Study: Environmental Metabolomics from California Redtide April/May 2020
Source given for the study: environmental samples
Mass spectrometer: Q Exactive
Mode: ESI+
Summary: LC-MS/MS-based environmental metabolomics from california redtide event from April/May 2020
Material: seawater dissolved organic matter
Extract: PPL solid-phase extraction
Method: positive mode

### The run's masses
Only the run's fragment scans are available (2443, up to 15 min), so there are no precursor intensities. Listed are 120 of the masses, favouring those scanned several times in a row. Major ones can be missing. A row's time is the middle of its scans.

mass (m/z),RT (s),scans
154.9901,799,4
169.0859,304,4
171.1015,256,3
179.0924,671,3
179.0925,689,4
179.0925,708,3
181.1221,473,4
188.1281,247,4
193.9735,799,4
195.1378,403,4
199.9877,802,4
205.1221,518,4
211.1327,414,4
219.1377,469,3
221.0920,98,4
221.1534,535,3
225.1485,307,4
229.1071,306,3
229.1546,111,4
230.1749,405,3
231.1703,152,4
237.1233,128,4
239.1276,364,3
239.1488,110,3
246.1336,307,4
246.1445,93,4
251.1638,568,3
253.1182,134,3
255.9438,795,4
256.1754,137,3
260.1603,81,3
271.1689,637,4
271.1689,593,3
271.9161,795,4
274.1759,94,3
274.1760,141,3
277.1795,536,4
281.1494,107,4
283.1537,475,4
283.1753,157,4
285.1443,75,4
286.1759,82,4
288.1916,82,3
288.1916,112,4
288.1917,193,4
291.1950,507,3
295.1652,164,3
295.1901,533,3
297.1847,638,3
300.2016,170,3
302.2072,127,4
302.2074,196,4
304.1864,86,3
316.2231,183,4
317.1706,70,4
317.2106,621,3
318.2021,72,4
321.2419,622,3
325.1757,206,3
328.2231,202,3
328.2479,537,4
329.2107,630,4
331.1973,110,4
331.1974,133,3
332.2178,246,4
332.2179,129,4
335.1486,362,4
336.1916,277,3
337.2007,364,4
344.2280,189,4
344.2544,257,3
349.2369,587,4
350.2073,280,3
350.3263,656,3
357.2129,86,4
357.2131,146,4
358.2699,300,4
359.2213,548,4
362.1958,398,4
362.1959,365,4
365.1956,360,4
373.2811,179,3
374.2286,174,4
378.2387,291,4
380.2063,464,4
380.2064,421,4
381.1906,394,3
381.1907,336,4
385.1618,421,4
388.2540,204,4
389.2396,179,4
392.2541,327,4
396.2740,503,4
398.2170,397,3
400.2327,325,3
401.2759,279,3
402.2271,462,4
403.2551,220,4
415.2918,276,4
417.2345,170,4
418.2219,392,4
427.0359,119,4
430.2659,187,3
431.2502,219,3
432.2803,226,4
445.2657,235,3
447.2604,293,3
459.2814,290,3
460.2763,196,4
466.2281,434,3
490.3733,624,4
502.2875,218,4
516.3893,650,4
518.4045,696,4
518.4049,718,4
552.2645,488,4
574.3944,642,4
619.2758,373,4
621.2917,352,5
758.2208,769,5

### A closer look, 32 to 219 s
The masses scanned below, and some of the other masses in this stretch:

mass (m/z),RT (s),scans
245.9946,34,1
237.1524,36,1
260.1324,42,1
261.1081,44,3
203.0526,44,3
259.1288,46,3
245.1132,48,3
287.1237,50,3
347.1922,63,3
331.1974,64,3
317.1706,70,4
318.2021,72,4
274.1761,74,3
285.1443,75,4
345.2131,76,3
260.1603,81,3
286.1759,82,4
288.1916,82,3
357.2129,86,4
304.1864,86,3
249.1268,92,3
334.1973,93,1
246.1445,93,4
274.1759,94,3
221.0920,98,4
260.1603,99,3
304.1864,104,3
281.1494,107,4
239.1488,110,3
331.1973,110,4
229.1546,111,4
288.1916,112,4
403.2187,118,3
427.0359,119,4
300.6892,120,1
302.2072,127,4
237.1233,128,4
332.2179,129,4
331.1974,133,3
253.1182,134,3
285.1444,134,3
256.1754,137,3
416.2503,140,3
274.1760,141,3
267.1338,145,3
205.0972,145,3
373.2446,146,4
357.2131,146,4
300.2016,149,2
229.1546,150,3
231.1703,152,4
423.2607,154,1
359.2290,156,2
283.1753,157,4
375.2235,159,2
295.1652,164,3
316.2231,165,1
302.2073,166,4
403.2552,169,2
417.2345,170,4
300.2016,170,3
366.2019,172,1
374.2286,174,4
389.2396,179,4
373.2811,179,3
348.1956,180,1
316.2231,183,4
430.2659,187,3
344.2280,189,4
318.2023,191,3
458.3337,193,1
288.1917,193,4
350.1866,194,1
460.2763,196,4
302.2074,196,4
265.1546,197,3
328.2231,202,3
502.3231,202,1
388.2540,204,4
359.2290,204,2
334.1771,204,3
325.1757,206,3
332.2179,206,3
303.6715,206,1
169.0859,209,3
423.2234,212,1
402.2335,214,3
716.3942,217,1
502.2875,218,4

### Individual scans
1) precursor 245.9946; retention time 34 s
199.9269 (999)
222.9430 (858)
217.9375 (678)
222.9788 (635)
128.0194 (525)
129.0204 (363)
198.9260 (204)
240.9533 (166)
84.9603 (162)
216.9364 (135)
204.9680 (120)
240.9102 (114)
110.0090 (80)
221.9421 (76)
Reads as inorganic or metal-containing ion. (p = 0.80)

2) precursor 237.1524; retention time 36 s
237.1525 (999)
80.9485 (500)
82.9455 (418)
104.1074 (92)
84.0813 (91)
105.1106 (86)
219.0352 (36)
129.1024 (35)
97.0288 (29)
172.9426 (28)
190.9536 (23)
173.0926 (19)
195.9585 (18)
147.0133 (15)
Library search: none. No confident formula. Mass differences fit C5H8O4 to 105.1106.

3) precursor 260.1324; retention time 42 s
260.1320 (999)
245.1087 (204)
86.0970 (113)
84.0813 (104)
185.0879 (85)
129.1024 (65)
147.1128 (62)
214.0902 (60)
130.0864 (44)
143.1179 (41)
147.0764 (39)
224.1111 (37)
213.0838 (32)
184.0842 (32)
C11H19N2O5+; most likely C11H18N2O5 as [M+H]+. No structure assigned. What was isolated is the M+1 isotope of that ion. (p = 0.88)

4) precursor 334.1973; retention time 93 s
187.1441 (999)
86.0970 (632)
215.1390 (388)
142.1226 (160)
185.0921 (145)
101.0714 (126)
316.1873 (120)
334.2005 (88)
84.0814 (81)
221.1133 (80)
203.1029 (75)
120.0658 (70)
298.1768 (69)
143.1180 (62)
[M+H]+ of C14H27N3O6; a weak lead is Thr-Thr-Ile, CCC(C)C(NC(=O)C(NC(=O)C(N)C(C)O)C(C)O)C(=O)O or something close to it. (p = 0.50). Class: Polypeptides.
Peak assignments: 84.0814 C5H10N+; 86.0970 C5H12N+; 101.0714 C4H9N2O+; 120.0658 C4H10NO3+; 142.1226 C8H16NO+ loss of C6H12N2O5; 143.1180 C7H15N2O+ loss of C7H13NO5; 185.0921 C8H13N2O3+ loss of C6H15NO3; 187.1441 C9H19N2O2+ loss of C5H9NO4; 203.1029 C8H15N2O4+ loss of C6H13NO2; 215.1390 C10H19N2O3+ loss of C4H9NO3; 221.1133 C8H17N2O5+ loss of C6H11NO; 298.1768 C14H24N3O4+ loss of 2 H2O; 316.1873 C14H26N3O5+ loss of H2O; 334.2005 precursor

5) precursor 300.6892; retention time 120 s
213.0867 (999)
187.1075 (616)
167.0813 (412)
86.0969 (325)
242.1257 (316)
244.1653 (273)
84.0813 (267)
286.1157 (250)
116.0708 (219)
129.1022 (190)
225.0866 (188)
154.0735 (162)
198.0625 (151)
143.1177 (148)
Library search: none. No confident formula. By mass alone: 86.0969 C5H12N+, 84.0813 C5H10N+. Commonly read as 86.0969 (leucine or isoleucine immonium), 84.0813 (lysine or pipecolate immonium), though other structures fit.

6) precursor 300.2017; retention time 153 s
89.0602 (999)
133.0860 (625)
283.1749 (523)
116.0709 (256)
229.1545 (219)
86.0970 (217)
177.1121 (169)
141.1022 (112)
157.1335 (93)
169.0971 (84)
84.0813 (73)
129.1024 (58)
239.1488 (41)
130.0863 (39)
The ion is C12H30NO7+. (p = 1.00). Class: Organooxygen compounds.
Peak assignments: 89.0602 C4H9O2+; 133.0860 C6H13O3+; 239.1488 C10H23O6+ loss of C2H7NO; 283.1749 C12H27O7+ loss of NH3

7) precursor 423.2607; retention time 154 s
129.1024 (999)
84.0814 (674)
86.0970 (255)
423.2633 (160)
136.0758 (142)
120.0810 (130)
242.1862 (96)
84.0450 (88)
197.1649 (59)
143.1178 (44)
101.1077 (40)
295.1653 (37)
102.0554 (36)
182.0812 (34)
[M+H]+ of C21H34N4O5; a weak lead is Lys-Leu-Tyr, CC(C)CC(NC(=O)C(N)CCCCN)C(=O)NC(Cc1ccc(O)cc1)C(=O)O or something close to it. (p = 0.52).
Candidates for C21H34N4O5 [M+H]+, with the chance of each: Lys-Leu-Tyr, CC(C)CC(NC(=O)C(N)CCCCN)C(=O)NC(Cc1ccc(O)cc1)C(=O)O, p=0.24; Lys-Ile-Tyr, CCC(C)C(NC(=O)C(N)CCCCN)C(=O)NC(Cc1ccc(O)cc1)C(=O)O, p=0.13; Leu-Lys-Tyr, CC(C)CC(N)C(=O)NC(CCCCN)C(=O)NC(Cc1ccc(O)cc1)C(=O)O, p=0.11; something else, p=0.52
Peak assignments: 84.0450 C4H6NO+; 84.0814 C5H10N+; 86.0970 C5H12N+; 101.1077 C5H13N2+; 120.0810 C8H10N+; 129.1024 C6H13N2O+; 136.0758 C8H10NO+; 143.1178 C7H15N2O+; 197.1649 C11H21N2O+; 242.1862 C12H24N3O2+ loss of C9H11NO3; 423.2633 precursor

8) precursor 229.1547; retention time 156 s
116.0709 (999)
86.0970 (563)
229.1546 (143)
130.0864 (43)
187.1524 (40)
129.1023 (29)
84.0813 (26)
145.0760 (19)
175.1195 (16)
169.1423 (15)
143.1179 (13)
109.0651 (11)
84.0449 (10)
The ion is C11H21N2O3+. (p = 1.00). Class: Carboxylic acids and derivatives.
Peak assignments: 86.0970 C5H12N+ loss of C6H9NO3; 116.0709 C5H10NO2+ loss of C6H11NO; 130.0864 C6H12NO2+ loss of C5H9NO; 229.1546 precursor

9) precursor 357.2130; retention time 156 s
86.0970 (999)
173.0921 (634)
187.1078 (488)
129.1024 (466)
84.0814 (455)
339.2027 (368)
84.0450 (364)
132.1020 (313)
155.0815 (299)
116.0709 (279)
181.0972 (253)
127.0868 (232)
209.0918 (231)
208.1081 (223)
C16H29N4O5+; most likely C16H28N4O5 as [M+H]+. No structure assigned. (p = 0.97).
Peak assignments: 84.0450 C4H6NO+; 84.0814 C5H10N+; 86.0970 C5H12N+; 116.0709 C5H10NO2+; 127.0868 C6H11N2O+; 129.1024 C6H13N2O+; 132.1020 C6H14NO2+; 155.0815 C7H11N2O2+; 173.0921 C7H13N2O3+ loss of C9H16N2O2; 181.0972 C9H13N2O2+ loss of C7H16N2O3; 187.1078 C8H15N2O3+ loss of C8H14N2O2; 208.1081 C10H14N3O2+ loss of C6H15NO3; 209.0918 C10H13N2O3+ loss of C6H16N2O2; 339.2027 C16H27N4O4+ loss of H2O

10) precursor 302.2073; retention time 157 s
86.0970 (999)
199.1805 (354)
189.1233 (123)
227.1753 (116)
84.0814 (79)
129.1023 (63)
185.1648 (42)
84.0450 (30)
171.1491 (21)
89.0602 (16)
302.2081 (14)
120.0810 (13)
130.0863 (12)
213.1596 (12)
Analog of H-Leu-Ile-OH (CCC(C)C(NC(=O)C(N)CC(C)C)C(=O)O); mass difference +57.0215, +C2H3NO. Formula C14H27N3O4, [M+H]+. Treat the relationship as a lead only.
Peak assignments: 84.0814 C5H10N+; 86.0970 C5H12N+; 120.0810 C8H10N+; 129.1023 C6H13N2O+ loss of C8H15NO3; 185.1648 C10H21N2O+ loss of C4H7NO3; 189.1233 C8H17N2O3+ loss of C6H11NO; 199.1805 C11H23N2O+ loss of C3H5NO3; 302.2081 precursor

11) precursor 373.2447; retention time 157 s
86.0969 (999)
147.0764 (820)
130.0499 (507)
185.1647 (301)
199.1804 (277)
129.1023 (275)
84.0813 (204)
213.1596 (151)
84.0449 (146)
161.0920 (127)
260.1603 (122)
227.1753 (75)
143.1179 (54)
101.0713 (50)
C17H33N4O5+; most likely C17H32N4O5 as [M+H]+. No structure assigned. (p = 0.99).
Peak assignments: 84.0449 C4H6NO+; 84.0813 C5H10N+; 86.0969 C5H12N+; 101.0713 C4H9N2O+; 129.1023 C6H13N2O+; 130.0499 C5H8NO3+; 143.1179 C7H15N2O+; 147.0764 C5H11N2O3+; 161.0920 C6H13N2O3+; 185.1647 C10H21N2O+ loss of C7H12N2O4; 199.1804 C11H23N2O+ loss of C6H10N2O4; 213.1596 C11H21N2O2+ loss of C6H12N2O3; 227.1753 C12H23N2O2+ loss of C5H10N2O3; 260.1603 C11H22N3O4+ loss of C6H11NO

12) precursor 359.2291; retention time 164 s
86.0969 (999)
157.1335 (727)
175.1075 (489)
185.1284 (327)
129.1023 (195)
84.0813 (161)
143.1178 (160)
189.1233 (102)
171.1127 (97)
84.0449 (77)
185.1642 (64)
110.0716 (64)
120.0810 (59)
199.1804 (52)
C16H31N4O5+; most likely C16H30N4O5 as [M+H]+. No structure assigned. (p = 0.96). Class: Polypeptides.
Peak assignments: 84.0449 C4H6NO+; 84.0813 C5H10N+; 86.0969 C5H12N+; 110.0716 C5H8N3+; 120.0810 C8H10N+; 129.1023 C6H13N2O+; 143.1178 C7H15N2O+; 157.1335 C8H17N2O+; 171.1127 C8H15N2O2+ loss of C8H16N2O3; 175.1075 C7H15N2O3+ loss of C9H16N2O2; 185.1284 C9H17N2O2+ loss of C7H14N2O3; 185.1642 C10H21N2O+ loss of C6H10N2O4; 189.1233 C8H17N2O3+ loss of C8H14N2O2; 199.1804 C11H23N2O+ loss of C5H8N2O4

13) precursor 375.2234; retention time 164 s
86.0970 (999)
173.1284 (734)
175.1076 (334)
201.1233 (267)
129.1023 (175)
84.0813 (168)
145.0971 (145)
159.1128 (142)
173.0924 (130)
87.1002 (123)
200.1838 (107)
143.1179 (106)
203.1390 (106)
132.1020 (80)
C16H31N4O6+; most likely C16H30N4O6 as [M+H]+. No structure assigned. (p = 0.99).
Peak assignments: 84.0813 C5H10N+; 86.0970 C5H12N+; 129.1023 C6H13N2O+; 132.1020 C6H14NO2+; 143.1179 C7H15N2O+; 145.0971 C6H13N2O2+; 159.1128 C7H15N2O2+; 173.0924 C7H13N2O3+; 173.1284 C8H17N2O2+; 175.1076 C7H15N2O3+; 201.1233 C9H17N2O3+ loss of C7H14N2O3; 203.1390 C9H19N2O3+ loss of C7H12N2O3

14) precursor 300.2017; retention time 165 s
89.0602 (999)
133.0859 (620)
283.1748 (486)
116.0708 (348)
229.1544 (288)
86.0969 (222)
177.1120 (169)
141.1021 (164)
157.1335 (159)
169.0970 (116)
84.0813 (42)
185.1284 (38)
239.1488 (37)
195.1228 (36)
The ion is C12H30NO7+. (p = 1.00). Class: Organooxygen compounds.
Peak assignments: 89.0602 C4H9O2+; 133.0859 C6H13O3+; 283.1748 C12H27O7+ loss of NH3

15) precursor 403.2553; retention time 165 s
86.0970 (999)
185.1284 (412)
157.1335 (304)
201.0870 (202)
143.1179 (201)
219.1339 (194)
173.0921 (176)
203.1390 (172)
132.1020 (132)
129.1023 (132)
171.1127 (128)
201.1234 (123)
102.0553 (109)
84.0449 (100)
C18H35N4O6+; most likely C18H34N4O6 as [M+H]+. No structure assigned. (p = 0.96).
Peak assignments: 84.0449 C4H6NO+; 86.0970 C5H12N+; 102.0553 C4H8NO2+; 129.1023 C6H13N2O+; 132.1020 C6H14NO2+; 143.1179 C7H15N2O+; 157.1335 C8H17N2O+; 171.1127 C8H15N2O2+; 173.0921 C7H13N2O3+; 185.1284 C9H17N2O2+; 201.0870 C8H13N2O4+; 201.1234 C9H17N2O3+; 203.1390 C9H19N2O3+; 219.1339 C9H19N2O4+ loss of C9H16N2O2

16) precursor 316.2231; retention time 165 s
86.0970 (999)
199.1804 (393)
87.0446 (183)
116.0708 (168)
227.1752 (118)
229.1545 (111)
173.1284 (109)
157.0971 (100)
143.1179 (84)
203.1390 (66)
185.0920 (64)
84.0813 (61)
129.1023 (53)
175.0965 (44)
C15H30N3O4+; most likely C15H29N3O4 as [M+H]+. No structure assigned. (p = 0.97).
Candidates for C15H29N3O4 [M+H]+, with the chance of each: Leu-Leu-Ala, CC(C)CC(N)C(=O)NC(CC(C)C)C(=O)NC(C)C(=O)O, p=0.13; Leu-Ile-Ala, CCC(C)C(NC(=O)C(N)CC(C)C)C(=O)NC(C)C(=O)O, p=0.06; Ile-Leu-Ala, CCC(C)C(N)C(=O)NC(CC(C)C)C(=O)NC(C)C(=O)O, p=0.05; Ile-Ile-Ala, CCC(C)C(N)C(=O)NC(C(=O)NC(C)C(=O)O)C(C)CC, p=0.04; something else, p=0.72
Peak assignments: 84.0813 C5H10N+; 86.0970 C5H12N+; 87.0446 C4H7O2+; 116.0708 C5H10NO2+; 129.1023 C6H13N2O+ loss of C9H17NO3; 143.1179 C7H15N2O+ loss of C8H15NO3; 157.0971 C7H13N2O2+ loss of C8H17NO2; 173.1284 C8H17N2O2+ loss of C7H13NO2; 175.0965 C8H15O4+ loss of C7H15N3; 185.0920 C8H13N2O3+ loss of C7H17NO; 199.1804 C11H23N2O+ loss of C4H7NO3; 203.1390 C9H19N2O3+ loss of C6H11NO; 227.1752 C12H23N2O2+ loss of C3H7NO2; 229.1545 C11H21N2O3+ loss of C4H9NO

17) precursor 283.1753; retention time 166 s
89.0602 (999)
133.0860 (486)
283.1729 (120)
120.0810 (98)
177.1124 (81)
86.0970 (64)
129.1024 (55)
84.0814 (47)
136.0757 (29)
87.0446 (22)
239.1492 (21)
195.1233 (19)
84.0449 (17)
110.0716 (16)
Putatively Hexaethylene glycol (C12H26O7, [M+H]+): O(CCO)CCOCCOCCOCCOCCO. Compound class: Organic oxygen compounds / Organooxygen compounds.
Peak assignments: 87.0446 C4H7O2+; 89.0602 C4H9O2+ loss of C8H18O5; 133.0860 C6H13O3+ loss of C6H14O4; 177.1124 C8H17O4+ loss of C4H10O3; 195.1233 C8H19O5+ loss of C4H8O2; 239.1492 C10H23O6+ loss of C2H4O; 283.1729 precursor

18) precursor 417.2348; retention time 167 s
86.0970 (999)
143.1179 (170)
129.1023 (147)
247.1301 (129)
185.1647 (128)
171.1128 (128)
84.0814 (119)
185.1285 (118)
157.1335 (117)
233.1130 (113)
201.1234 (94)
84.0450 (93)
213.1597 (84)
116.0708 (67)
C18H33N4O7+; most likely C18H32N4O7 as [M+H]+. No structure assigned. (p = 0.94).
Peak assignments: 84.0450 C4H6NO+; 84.0814 C5H10N+; 86.0970 C5H12N+; 116.0708 C5H10NO2+; 129.1023 C6H13N2O+; 143.1179 C7H15N2O+; 157.1335 C8H17N2O+; 171.1128 C8H15N2O2+; 185.1285 C9H17N2O2+; 185.1647 C10H21N2O+; 201.1234 C9H17N2O3+; 213.1597 C11H21N2O2+; 233.1130 C9H17N2O5+ loss of C9H16N2O2; 247.1301 C10H19N2O5+ loss of C8H14N2O2

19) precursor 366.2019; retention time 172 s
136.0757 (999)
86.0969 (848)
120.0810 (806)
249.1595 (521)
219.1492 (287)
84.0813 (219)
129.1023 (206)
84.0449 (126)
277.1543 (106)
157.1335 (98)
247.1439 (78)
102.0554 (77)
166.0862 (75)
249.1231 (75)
[M+H]+ of C18H27N3O5; a weak lead is Leu-Ala-Tyr, CC(C)CC(N)C(=O)NC(C)C(=O)NC(Cc1ccc(O)cc1)C(=O)O or something close to it. (p = 0.51). Class: Polypeptides.
Peak assignments: 84.0449 C4H6NO+; 84.0813 C5H10N+; 86.0969 C5H12N+; 102.0554 C4H8NO2+; 120.0810 C8H10N+; 129.1023 C6H13N2O+; 136.0757 C8H10NO+; 157.1335 C8H17N2O+; 166.0862 C9H12NO2+; 219.1492 C13H19N2O+ loss of C5H9NO4; 247.1439 C14H19N2O2+ loss of C4H9NO3; 249.1231 C13H17N2O3+ loss of C5H11NO2; 249.1595 C14H21N2O2+ loss of C4H7NO3; 277.1543 C15H21N2O3+ loss of C3H7NO2

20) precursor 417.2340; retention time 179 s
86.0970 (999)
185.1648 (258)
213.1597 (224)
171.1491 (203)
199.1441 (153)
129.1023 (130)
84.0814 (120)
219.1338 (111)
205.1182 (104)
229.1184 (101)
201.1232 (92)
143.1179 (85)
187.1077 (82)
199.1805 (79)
C18H33N4O7+; most likely C18H32N4O7 as [M+H]+. No structure assigned. (p = 0.93).
Peak assignments: 84.0814 C5H10N+; 86.0970 C5H12N+; 129.1023 C6H13N2O+; 143.1179 C7H15N2O+; 171.1491 C9H19N2O+; 185.1648 C10H21N2O+; 187.1077 C8H15N2O3+; 199.1441 C10H19N2O2+; 199.1805 C11H23N2O+; 201.1232 C9H17N2O3+; 205.1182 C8H17N2O4+; 213.1597 C11H21N2O2+; 219.1338 C9H19N2O4+ loss of C9H14N2O3; 229.1184 C10H17N2O4+ loss of C8H16N2O3

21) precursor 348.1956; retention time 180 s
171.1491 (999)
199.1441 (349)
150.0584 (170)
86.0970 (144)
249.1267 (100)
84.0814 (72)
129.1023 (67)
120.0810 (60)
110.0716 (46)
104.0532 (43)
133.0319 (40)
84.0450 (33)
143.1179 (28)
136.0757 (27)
C15H30N3O4S+; most likely C15H29N3O4S as [M+H]+. No structure assigned. (p = 0.98).
Candidates for C15H29N3O4S [M+H]+, with the chance of each: Val-Val-Met, CSCCC(NC(=O)C(NC(=O)C(N)C(C)C)C(C)C)C(=O)O, p=0.49; something else, p=0.51
Peak assignments: 84.0814 C5H10N+; 86.0970 C5H12N+; 104.0532 C4H10NS+; 110.0716 C5H8N3+; 120.0810 C8H10N+; 129.1023 C6H13N2O+; 150.0584 C5H12NO2S+ loss of C10H18N2O2; 171.1491 C9H19N2O+ loss of C6H11NO3S; 199.1441 C10H19N2O2+ loss of C5H11NO2S; 249.1267 C10H21N2O3S+ loss of C5H9NO

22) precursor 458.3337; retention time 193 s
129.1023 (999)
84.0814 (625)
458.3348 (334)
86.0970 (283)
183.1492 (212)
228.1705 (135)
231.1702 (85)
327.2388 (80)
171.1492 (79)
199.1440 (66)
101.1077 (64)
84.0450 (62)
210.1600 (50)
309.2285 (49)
C22H44N5O5+; most likely C22H43N5O5 as [M+H]+. No structure assigned. (p = 0.99).
Peak assignments: 84.0450 C4H6NO+; 84.0814 C5H10N+; 86.0970 C5H12N+; 101.1077 C5H13N2+; 129.1023 C6H13N2O+; 171.1492 C9H19N2O+; 183.1492 C10H19N2O+; 199.1440 C10H19N2O2+; 210.1600 C11H20N3O+; 228.1705 C11H22N3O2+; 231.1702 C11H23N2O3+; 309.2285 C16H29N4O2+ loss of C6H15NO3; 327.2388 C16H31N4O3+ loss of C6H13NO2; 458.3348 precursor

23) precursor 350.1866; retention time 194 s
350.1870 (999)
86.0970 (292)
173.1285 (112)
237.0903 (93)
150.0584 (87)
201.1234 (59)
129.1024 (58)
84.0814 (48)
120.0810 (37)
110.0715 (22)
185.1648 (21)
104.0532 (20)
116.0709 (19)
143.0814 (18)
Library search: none. No confident formula. By mass alone: 173.1285 C8H17N2O2+, 143.0814 C6H11N2O2+, 129.1024 C6H13N2O+, 120.0810 C8H10N+, 116.0709 C5H10NO2+, 110.0715 C5H8N3+, 86.0970 C5H12N+, 84.0814 C5H10N+. Commonly read as 86.0970 (leucine or isoleucine immonium), 84.0814 (lysine or pipecolate immonium), though other structures fit.

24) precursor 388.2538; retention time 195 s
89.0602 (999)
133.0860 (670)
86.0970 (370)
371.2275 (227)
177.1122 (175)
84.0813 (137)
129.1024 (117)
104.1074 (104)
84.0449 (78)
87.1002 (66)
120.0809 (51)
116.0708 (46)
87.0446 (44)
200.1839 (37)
The ion is C16H38NO9+. (p = 0.99). Class: Organooxygen compounds.
Peak assignments: 87.0446 C4H7O2+; 89.0602 C4H9O2+; 133.0860 C6H13O3+; 177.1122 C8H17O4+; 371.2275 C16H35O9+ loss of NH3

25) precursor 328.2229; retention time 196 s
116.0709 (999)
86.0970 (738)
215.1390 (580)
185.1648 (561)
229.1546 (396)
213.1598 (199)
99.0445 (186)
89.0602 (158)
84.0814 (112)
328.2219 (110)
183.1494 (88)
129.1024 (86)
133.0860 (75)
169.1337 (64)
C16H30N3O4+; most likely C16H29N3O4 as [M+H]+. No structure assigned. (p = 0.95). Class: Carboxylic acids and derivatives.
Peak assignments: 84.0814 C5H10N+; 86.0970 C5H12N+; 99.0445 C5H7O2+; 116.0709 C5H10NO2+; 129.1024 C6H13N2O+ loss of C10H17NO3; 169.1337 C9H17N2O+ loss of C7H13NO3; 183.1494 C10H19N2O+ loss of C6H11NO3; 185.1648 C10H21N2O+ loss of C6H9NO3; 213.1598 C11H21N2O2+ loss of C5H9NO2; 215.1390 C10H19N2O3+ loss of C6H11NO; 229.1546 C11H21N2O3+ loss of C5H9NO; 328.2219 precursor

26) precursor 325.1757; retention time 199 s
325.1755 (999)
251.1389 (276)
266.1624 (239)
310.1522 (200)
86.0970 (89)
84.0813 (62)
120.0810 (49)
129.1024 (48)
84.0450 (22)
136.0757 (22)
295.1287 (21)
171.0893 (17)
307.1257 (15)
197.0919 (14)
Level 4: C16H24N2O5 | [M+H]+.
Peak assignments: 84.0450 C4H6NO+; 84.0813 C5H10N+; 86.0970 C5H12N+; 120.0810 C8H10N+; 129.1024 C6H13N2O+ loss of C10H12O4; 136.0757 C8H10NO+ loss of C8H15NO4; 197.0919 C9H13N2O3+ loss of C7H12O2; 251.1389 C13H19N2O3+ loss of C3H6O2; 266.1624 C14H22N2O3+•; 295.1287 C14H19N2O5+ loss of C2H6; 310.1522 C15H22N2O5+•; 325.1755 precursor

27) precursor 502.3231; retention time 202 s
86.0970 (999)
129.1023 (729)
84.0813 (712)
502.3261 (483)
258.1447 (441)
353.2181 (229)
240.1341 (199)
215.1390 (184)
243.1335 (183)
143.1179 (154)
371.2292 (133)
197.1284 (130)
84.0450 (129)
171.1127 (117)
C23H44N5O7+; most likely C23H43N5O7 as [M+H]+. No structure assigned. (p = 0.96).
Peak assignments: 84.0450 C4H6NO+; 84.0813 C5H10N+; 86.0970 C5H12N+; 129.1023 C6H13N2O+; 143.1179 C7H15N2O+; 171.1127 C8H15N2O2+; 197.1284 C10H17N2O2+; 215.1390 C10H19N2O3+; 240.1341 C11H18N3O3+; 243.1335 C11H19N2O4+; 258.1447 C11H20N3O4+; 353.2181 C17H29N4O4+ loss of C6H15NO3; 371.2292 C17H31N4O5+ loss of C6H13NO2; 502.3261 precursor

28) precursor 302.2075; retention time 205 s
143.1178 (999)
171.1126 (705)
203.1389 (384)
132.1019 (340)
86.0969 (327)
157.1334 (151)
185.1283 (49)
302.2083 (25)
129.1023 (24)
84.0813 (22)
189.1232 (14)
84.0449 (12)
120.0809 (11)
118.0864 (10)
C14H28N3O4+; most likely C14H27N3O4 as [M+H]+. No structure assigned. (p = 1.00). Class: Polypeptides.
Candidates for C14H27N3O4 [M+H]+, with the chance of each: Val-Ala-Ile, CCC(C)C(NC(=O)C(C)NC(=O)C(N)C(C)C)C(=O)O, p=0.12; Val-Ala-Leu, CC(C)CC(NC(=O)C(C)NC(=O)C(N)C(C)C)C(=O)O, p=0.09; something else, p=0.79
Peak assignments: 86.0969 C5H12N+; 132.1019 C6H14NO2+ loss of C8H14N2O2; 143.1178 C7H15N2O+ loss of C7H13NO3; 157.1334 C8H17N2O+ loss of C6H11NO3; 171.1126 C8H15N2O2+ loss of C6H13NO2; 185.1283 C9H17N2O2+ loss of C5H11NO2; 203.1389 C9H19N2O3+ loss of C5H9NO; 302.2083 precursor

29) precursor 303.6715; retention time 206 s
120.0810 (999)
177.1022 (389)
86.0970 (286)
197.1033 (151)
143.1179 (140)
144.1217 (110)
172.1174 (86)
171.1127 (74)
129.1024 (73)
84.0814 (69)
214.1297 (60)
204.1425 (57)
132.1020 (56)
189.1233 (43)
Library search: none. No confident formula. By mass alone: 86.0970 C5H12N+, 84.0814 C5H10N+. Commonly read as 86.0970 (leucine or isoleucine immonium), though other structures fit.

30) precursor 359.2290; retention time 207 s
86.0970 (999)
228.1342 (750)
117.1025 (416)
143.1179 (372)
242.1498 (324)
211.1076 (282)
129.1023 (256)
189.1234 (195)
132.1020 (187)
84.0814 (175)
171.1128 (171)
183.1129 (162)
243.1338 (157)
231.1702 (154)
C16H31N4O5+; most likely C16H30N4O5 as [M+H]+. No structure assigned. (p = 0.97).
Peak assignments: 84.0814 C5H10N+; 86.0970 C5H12N+; 117.1025 C5H13N2O+; 129.1023 C6H13N2O+; 132.1020 C6H14NO2+; 143.1179 C7H15N2O+; 171.1128 C8H15N2O2+ loss of C8H16N2O3; 183.1129 C9H15N2O2+ loss of C7H16N2O3; 189.1234 C8H17N2O3+ loss of C8H14N2O2; 211.1076 C10H15N2O3+ loss of C6H16N2O2; 228.1342 C10H18N3O3+ loss of C6H13NO2; 231.1702 C11H23N2O3+ loss of C5H8N2O2; 242.1498 C11H20N3O3+ loss of C5H11NO2; 243.1338 C11H19N2O4+ loss of C5H12N2O

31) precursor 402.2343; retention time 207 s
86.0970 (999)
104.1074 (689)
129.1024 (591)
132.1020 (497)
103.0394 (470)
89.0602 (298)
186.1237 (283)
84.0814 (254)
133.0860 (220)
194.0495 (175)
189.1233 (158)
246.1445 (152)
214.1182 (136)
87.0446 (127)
C17H32N5O6+; most likely C17H31N5O6 as [M+H]+. No structure assigned. (p = 0.82).
Peak assignments: 84.0814 C5H10N+; 86.0970 C5H12N+; 87.0446 C4H7O2+; 89.0602 C4H9O2+; 103.0394 C4H7O3+; 104.1074 C5H14NO+; 129.1024 C6H13N2O+; 132.1020 C6H14NO2+; 133.0860 C6H13O3+; 186.1237 C8H16N3O2+; 189.1233 C8H17N2O3+; 214.1182 C9H16N3O3+ loss of C8H16N2O3; 246.1445 C10H20N3O4+ loss of C7H12N2O2

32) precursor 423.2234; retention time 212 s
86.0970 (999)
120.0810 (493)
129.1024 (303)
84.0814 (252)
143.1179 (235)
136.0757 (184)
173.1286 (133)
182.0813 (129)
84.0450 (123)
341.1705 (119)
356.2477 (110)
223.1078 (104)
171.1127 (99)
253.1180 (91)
C20H31N4O6+; most likely C20H30N4O6 as [M+H]+. No structure assigned. (p = 0.93). Class: Polypeptides.
Peak assignments: 84.0450 C4H6NO+; 84.0814 C5H10N+; 86.0970 C5H12N+; 120.0810 C8H10N+; 129.1024 C6H13N2O+; 136.0757 C8H10NO+; 143.1179 C7H15N2O+; 171.1127 C8H15N2O2+; 173.1286 C8H17N2O2+; 182.0813 C9H12NO3+; 223.1078 C11H15N2O3+; 253.1180 C12H17N2O4+ loss of C8H14N2O2; 341.1705 C16H25N2O6+ loss of C4H6N2

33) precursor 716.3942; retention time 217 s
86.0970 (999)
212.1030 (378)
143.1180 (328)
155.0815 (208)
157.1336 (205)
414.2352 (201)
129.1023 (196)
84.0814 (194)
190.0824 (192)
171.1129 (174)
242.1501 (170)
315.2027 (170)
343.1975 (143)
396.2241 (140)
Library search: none. Ranked ion formulas (unconfirmed): C29H58N5O15+, score 0.10. By mass alone: 171.1129 C8H15N2O2+, 157.1336 C8H17N2O+, 155.0815 C7H11N2O2+, 143.1180 C7H15N2O+, 129.1023 C6H13N2O+, 86.0970 C5H12N+, 84.0814 C5H10N+. Commonly read as 86.0970 (leucine or isoleucine immonium), 84.0814 (lysine or pipecolate immonium), though other structures fit.

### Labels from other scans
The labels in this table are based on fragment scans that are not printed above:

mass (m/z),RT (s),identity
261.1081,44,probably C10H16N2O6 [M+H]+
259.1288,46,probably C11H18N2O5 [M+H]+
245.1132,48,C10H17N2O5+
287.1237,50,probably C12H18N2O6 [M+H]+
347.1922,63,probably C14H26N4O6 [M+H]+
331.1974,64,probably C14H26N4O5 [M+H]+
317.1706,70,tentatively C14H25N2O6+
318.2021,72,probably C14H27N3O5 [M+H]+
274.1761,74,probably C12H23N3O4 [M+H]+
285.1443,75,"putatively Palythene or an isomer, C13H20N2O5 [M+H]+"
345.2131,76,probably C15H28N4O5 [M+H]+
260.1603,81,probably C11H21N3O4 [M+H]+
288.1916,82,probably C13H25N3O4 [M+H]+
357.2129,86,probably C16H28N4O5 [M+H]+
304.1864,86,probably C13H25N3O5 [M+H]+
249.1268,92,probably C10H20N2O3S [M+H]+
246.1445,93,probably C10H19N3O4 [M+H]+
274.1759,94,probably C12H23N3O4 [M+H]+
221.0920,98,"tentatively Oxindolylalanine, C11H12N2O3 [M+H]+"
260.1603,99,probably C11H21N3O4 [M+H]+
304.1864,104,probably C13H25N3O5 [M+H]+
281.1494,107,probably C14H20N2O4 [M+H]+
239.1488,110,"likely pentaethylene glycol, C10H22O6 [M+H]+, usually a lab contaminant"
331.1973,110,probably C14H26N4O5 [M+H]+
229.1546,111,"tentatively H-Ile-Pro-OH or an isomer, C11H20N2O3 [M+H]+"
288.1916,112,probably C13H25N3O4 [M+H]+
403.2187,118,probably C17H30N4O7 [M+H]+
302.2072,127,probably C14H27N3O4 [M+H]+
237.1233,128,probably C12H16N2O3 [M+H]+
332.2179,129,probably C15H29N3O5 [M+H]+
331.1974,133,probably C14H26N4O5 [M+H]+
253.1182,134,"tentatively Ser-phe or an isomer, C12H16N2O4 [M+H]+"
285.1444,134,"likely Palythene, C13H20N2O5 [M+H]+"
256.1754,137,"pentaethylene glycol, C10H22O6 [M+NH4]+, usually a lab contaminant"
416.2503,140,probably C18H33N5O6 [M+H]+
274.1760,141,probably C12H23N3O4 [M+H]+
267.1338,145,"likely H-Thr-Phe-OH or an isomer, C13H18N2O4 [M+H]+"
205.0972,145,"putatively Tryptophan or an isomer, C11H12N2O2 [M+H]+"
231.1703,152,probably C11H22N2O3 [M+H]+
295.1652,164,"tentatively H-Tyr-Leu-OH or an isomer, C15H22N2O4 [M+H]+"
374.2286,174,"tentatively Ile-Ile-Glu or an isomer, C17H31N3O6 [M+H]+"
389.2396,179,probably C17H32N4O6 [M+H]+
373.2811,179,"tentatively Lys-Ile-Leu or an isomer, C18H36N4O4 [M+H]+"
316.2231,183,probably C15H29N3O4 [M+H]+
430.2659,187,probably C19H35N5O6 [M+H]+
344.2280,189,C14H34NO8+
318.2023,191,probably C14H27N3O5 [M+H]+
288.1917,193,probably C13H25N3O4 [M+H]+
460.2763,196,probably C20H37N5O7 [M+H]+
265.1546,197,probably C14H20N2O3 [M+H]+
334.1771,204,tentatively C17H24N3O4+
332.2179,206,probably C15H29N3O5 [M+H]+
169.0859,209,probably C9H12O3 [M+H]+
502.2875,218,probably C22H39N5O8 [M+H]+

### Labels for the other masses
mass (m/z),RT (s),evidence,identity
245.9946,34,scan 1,probably an inorganic or metal-containing ion
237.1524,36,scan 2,no label
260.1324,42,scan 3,perhaps an isotope peak of C11H19N2O5+
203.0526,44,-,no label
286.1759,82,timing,probably [M+H-H2O]+ of the molecule that gives 304.1864 (C13H25N3O5)
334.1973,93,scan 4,"tentatively Thr-Thr-Ile or an isomer, C14H27N3O6 [M+H]+"
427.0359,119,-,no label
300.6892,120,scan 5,no label
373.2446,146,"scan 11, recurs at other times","probably C17H32N4O5 [M+H]+ (perhaps background, or a peak's tail)"
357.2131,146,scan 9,probably C16H28N4O5 [M+H]+
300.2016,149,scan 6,C12H30NO7+
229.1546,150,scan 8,C11H21N2O3+
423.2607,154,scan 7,"tentatively Lys-Leu-Tyr or an isomer, C21H34N4O5 [M+H]+"
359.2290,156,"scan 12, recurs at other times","probably C16H30N4O5 [M+H]+ (perhaps background, or a peak's tail)"
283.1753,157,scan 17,"putatively Hexaethylene glycol, C12H26O7 [M+H]+, usually a lab contaminant"
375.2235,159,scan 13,probably C16H30N4O6 [M+H]+
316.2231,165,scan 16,probably C15H29N3O4 [M+H]+
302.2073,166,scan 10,probably C14H27N3O4 [M+H]+
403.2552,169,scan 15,probably C18H34N4O6 [M+H]+
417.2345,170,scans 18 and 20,probably C18H32N4O7 [M+H]+
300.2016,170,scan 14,C12H30NO7+
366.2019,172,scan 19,"tentatively Leu-Ala-Tyr or an isomer, C18H27N3O5 [M+H]+"
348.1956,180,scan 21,probably C15H29N3O4S [M+H]+
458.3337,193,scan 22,probably C22H43N5O5 [M+H]+
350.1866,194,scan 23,no label
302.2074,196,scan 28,probably C14H27N3O4 [M+H]+
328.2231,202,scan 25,probably C16H29N3O4 [M+H]+
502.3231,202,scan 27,probably C23H43N5O7 [M+H]+
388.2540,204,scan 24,C16H38NO9+
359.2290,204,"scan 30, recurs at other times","probably C16H30N4O5 [M+H]+ (perhaps background, or a peak's tail)"
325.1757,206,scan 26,probably C16H24N2O5 [M+H]+
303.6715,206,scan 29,no label
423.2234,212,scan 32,probably C20H30N4O6 [M+H]+
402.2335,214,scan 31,probably C17H31N5O6 [M+H]+
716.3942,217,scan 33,no label

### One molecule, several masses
- At 86 s, 2 masses probably come from one molecule, C13H25N3O5: 304.1864 [M+H]+ and 286.1759 [M+H-H2O]+.